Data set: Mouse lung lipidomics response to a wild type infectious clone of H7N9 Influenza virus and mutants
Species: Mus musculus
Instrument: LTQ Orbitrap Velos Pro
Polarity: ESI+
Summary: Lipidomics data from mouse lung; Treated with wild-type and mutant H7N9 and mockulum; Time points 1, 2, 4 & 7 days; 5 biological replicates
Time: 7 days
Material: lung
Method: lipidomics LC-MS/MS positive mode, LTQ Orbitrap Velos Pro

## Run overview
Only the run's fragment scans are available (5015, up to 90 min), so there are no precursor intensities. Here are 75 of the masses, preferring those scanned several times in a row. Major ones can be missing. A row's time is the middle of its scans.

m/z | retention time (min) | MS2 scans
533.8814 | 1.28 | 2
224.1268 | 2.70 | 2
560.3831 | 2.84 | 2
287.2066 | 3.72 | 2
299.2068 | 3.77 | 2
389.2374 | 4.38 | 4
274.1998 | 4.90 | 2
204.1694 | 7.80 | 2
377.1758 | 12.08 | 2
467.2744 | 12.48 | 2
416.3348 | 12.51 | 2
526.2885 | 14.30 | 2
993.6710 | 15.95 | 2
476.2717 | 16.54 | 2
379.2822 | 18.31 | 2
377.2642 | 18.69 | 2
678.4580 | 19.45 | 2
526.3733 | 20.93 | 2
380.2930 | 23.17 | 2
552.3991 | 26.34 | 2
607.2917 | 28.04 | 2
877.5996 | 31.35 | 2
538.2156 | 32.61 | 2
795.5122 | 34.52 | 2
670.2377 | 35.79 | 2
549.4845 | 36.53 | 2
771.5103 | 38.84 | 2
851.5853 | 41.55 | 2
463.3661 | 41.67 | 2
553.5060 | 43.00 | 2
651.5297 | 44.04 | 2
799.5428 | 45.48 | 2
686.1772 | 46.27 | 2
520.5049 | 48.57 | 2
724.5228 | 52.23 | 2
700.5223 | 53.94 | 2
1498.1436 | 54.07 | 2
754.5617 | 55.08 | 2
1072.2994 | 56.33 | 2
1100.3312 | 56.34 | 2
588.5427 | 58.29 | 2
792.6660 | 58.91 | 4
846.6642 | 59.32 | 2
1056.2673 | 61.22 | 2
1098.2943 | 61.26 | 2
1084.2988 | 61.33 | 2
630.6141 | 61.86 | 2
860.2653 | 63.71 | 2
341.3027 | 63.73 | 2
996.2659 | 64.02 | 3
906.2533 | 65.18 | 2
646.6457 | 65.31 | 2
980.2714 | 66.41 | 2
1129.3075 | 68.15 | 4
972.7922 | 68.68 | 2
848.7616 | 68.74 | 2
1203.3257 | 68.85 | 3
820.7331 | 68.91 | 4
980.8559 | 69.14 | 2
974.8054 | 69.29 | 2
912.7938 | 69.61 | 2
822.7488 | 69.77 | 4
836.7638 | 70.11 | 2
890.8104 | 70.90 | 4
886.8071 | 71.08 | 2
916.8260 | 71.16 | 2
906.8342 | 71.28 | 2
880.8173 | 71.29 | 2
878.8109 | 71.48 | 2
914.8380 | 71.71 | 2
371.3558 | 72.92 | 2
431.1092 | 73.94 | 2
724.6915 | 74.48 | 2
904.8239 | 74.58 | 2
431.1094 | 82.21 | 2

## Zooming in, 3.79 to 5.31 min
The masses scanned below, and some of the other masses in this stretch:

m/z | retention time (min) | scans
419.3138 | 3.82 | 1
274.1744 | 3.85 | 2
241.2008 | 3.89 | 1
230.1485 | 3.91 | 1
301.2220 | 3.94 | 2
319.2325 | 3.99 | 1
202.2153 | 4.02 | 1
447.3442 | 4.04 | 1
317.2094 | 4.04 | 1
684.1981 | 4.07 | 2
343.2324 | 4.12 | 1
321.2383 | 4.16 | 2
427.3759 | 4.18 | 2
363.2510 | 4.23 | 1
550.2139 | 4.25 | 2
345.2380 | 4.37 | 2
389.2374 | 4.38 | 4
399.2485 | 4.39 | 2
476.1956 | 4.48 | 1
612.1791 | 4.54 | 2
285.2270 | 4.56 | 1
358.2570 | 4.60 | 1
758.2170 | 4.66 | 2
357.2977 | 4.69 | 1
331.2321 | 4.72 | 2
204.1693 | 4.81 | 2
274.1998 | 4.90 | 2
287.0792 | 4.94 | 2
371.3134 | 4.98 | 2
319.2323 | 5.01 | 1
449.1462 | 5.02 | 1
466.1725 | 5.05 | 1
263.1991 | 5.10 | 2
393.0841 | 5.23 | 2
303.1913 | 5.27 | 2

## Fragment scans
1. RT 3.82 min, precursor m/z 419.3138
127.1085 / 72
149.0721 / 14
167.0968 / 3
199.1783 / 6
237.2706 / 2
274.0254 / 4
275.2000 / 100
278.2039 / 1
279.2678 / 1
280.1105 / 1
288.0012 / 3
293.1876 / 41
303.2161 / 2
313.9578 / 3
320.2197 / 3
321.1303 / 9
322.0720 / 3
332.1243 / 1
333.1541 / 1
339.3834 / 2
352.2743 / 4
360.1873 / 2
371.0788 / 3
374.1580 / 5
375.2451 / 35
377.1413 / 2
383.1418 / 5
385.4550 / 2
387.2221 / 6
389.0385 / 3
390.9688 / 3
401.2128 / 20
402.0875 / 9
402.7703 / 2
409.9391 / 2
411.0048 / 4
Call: Best ion formula, uncertain: C26H43O4+. Some main peaks are unassigned, so the spectrum may be mixed.

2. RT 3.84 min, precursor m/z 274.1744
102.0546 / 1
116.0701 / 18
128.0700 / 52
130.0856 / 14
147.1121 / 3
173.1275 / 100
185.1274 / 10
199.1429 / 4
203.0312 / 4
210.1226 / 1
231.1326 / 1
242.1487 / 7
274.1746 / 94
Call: Best ion formula, uncertain: C12H24N3O4+.
Peak formulas, by exact mass:
116.0701: C5H10NO2+
128.0700: C6H10NO2+
130.0856: C6H12NO2+
173.1275: C8H17N2O2+
185.1274: C9H17N2O2+
199.1429: C10H19N2O2+
242.1487: C11H20N3O3+
274.1746: C12H24N3O4+ (precursor)

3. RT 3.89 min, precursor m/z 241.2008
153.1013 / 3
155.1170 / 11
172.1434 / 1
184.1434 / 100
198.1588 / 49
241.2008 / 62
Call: Best ion formula, uncertain: C12H25N4O+.
Peak formulas, by exact mass:
155.1170: C8H15N2O+
184.1434: C9H18N3O+
198.1588: C10H20N3O+
241.2008: C12H25N4O+ (precursor)

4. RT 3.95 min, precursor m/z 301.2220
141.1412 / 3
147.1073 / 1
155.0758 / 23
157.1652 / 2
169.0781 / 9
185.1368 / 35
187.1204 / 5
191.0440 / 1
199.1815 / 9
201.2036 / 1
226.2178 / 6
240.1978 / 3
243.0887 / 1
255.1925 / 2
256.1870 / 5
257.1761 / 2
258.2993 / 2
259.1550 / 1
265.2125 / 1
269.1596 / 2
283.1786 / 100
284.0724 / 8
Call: Best ion formula, uncertain: C14H29N4O3+. This ion alone may not settle the call. Some main peaks are unassigned, so the spectrum may be mixed.

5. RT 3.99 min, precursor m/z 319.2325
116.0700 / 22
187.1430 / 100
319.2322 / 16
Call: Likely formula C14H30N4O4 ([M+H]+, ion C14H31N4O4+).
Peak formulas, by exact mass:
116.0700: C5H10NO2+
187.1430: C9H19N2O2+
319.2322: C14H31N4O4+ (precursor)
Structure candidates for C14H30N4O4 [M+H]+, most likely first:
COC(=O)NCCCNCCCCNCCCNC(=O)OC (in silico), p=0.20
something else, p=0.80

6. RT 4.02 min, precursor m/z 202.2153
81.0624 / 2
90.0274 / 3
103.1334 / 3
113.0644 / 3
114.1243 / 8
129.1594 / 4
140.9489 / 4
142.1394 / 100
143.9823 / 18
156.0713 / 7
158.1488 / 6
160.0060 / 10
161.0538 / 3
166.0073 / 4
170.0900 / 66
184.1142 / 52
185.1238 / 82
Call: Best ion formula, uncertain: C12H28NO+. Some main peaks are unassigned, so the spectrum may be mixed.

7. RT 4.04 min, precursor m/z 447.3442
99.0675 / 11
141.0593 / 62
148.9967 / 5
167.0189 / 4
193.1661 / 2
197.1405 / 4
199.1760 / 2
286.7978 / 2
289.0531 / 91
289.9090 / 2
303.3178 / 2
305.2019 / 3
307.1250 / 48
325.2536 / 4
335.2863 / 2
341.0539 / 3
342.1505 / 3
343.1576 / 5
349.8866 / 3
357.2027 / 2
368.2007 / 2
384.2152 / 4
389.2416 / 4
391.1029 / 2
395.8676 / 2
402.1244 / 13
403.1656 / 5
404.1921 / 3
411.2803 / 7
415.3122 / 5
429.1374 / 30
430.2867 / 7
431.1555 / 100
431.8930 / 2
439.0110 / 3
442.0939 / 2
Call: Best ion formula, uncertain: C28H47O4+. This scan alone may not settle the call. Some main peaks are unassigned, so the spectrum may be mixed.

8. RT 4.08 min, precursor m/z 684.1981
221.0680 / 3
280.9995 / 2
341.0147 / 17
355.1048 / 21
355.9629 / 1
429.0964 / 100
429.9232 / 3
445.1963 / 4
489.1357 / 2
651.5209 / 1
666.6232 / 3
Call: Likely siloxane background ion. This scan alone may not settle the call.

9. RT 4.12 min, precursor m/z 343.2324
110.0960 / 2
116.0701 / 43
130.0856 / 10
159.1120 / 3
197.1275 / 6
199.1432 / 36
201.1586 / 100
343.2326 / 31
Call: Small ions: 130.0856 C6H12NO2+, 116.0701 C5H10NO2+. Candidate ion formulas, none certain: C16H31N4O4+, score 0.44.

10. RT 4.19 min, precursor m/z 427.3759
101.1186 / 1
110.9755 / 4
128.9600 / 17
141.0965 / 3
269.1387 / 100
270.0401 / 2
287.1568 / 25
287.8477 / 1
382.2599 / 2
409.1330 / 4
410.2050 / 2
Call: Ion formula C26H51O4+; adduct and structure open. This scan alone may not settle the call. Some main peaks are unassigned, so the spectrum may be mixed.

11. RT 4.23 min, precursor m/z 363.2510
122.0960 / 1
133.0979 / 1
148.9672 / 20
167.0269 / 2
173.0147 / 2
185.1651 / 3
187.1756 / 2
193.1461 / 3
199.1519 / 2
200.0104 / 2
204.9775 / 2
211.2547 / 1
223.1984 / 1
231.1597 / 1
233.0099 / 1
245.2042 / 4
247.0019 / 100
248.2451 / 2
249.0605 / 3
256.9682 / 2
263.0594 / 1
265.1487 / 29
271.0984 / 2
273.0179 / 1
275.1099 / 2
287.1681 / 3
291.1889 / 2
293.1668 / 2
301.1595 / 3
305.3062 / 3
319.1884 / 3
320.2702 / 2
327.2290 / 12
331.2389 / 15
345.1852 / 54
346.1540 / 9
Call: Best ion formula, uncertain: C22H35O4+. This scan alone may not settle the call. Some main peaks are unassigned, so the spectrum may be mixed.

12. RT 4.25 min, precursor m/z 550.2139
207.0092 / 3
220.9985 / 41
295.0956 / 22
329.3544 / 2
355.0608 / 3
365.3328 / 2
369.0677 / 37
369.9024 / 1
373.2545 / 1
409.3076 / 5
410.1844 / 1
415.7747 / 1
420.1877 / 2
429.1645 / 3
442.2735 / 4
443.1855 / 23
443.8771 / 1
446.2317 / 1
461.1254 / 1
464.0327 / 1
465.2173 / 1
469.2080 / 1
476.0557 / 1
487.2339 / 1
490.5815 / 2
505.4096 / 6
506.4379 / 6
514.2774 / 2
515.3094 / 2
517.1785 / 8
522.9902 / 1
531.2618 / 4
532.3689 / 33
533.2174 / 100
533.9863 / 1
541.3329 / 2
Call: Likely siloxane background ion. This scan alone may not settle the call.

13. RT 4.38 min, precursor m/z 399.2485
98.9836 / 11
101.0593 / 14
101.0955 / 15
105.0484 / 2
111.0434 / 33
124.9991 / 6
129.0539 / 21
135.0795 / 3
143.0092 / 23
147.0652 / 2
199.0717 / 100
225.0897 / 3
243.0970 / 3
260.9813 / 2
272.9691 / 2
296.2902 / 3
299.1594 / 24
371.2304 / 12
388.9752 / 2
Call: C18H39O7P, [M+H]+: Tri(butoxyethyl)phosphate or an isomer (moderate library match). C(COCCCC)OP(=O)(OCCOCCCC)OCCOCCCC.
Peak formulas, by exact mass:
98.9836: H4O4P+
101.0955: C6H13O+
124.9991: C2H6O4P+
143.0092: C2H8O5P+
199.0717: C6H16O5P+
243.0970: C8H20O6P+
299.1594: C12H28O6P+

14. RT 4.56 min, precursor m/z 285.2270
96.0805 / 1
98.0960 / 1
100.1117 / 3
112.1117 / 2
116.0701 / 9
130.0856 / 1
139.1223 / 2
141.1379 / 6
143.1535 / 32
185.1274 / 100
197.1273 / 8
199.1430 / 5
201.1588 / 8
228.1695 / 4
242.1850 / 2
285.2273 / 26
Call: Candidate ion formulas, none certain: C14H29N4O2+, score 0.70. Top candidate: [M+H]+ of C14H28N4O2. Assuming C14H29N4O2+: fragments: 228.1695 C11H22N3O2+, 201.1588 C10H21N2O2+, 199.1430 C10H19N2O2+, 197.1273 C10H17N2O2+, 185.1274 C9H17N2O2+, 143.1535 C8H19N2+, 141.1379 C8H17N2+, 116.0701 C5H10NO2+.

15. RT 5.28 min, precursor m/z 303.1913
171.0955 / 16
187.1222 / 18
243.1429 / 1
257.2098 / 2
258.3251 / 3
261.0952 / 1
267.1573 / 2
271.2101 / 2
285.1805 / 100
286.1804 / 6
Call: Mass differences fit H2O to 285.1805.

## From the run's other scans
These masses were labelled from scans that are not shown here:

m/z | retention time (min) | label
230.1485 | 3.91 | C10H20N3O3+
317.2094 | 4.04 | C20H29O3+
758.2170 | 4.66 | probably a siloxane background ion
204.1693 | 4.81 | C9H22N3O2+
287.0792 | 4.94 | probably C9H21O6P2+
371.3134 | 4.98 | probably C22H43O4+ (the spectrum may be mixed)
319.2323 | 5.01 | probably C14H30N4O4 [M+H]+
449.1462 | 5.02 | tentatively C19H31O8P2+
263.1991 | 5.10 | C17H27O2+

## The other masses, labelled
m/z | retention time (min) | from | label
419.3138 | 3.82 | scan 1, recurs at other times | tentatively C26H43O4+ (the spectrum may be mixed) (perhaps background, or a peak's tail)
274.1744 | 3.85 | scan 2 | tentatively C12H24N3O4+
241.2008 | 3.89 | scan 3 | tentatively C12H25N4O+
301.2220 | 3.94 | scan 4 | tentatively C14H29N4O3+ (the spectrum may be mixed)
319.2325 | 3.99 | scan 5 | probably C14H30N4O4 [M+H]+
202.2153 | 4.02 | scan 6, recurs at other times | tentatively C12H28NO+ (the spectrum may be mixed) (perhaps background, or a peak's tail)
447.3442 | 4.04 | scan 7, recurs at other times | tentatively C28H47O4+ (the spectrum may be mixed) (perhaps background, or a peak's tail)
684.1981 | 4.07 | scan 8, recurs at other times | probably a siloxane background ion (perhaps background, or a peak's tail)
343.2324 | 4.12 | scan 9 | no label
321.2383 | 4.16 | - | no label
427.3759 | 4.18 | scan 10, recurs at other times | probably C26H51O4+ (the spectrum may be mixed) (perhaps background, or a peak's tail)
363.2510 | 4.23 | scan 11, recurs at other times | tentatively C22H35O4+ (the spectrum may be mixed) (perhaps background, or a peak's tail)
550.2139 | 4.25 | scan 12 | probably a siloxane background ion
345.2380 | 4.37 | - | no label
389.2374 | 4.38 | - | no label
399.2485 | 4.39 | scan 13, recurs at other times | tentatively Tri(butoxyethyl)phosphate or an isomer, C18H39O7P [M+H]+, usually a lab contaminant (perhaps background, or a peak's tail)
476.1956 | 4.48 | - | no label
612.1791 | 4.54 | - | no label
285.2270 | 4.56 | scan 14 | no label
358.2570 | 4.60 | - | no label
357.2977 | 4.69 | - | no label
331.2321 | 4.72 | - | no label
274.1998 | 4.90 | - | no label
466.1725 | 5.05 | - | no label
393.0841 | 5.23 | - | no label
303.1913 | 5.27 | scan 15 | no label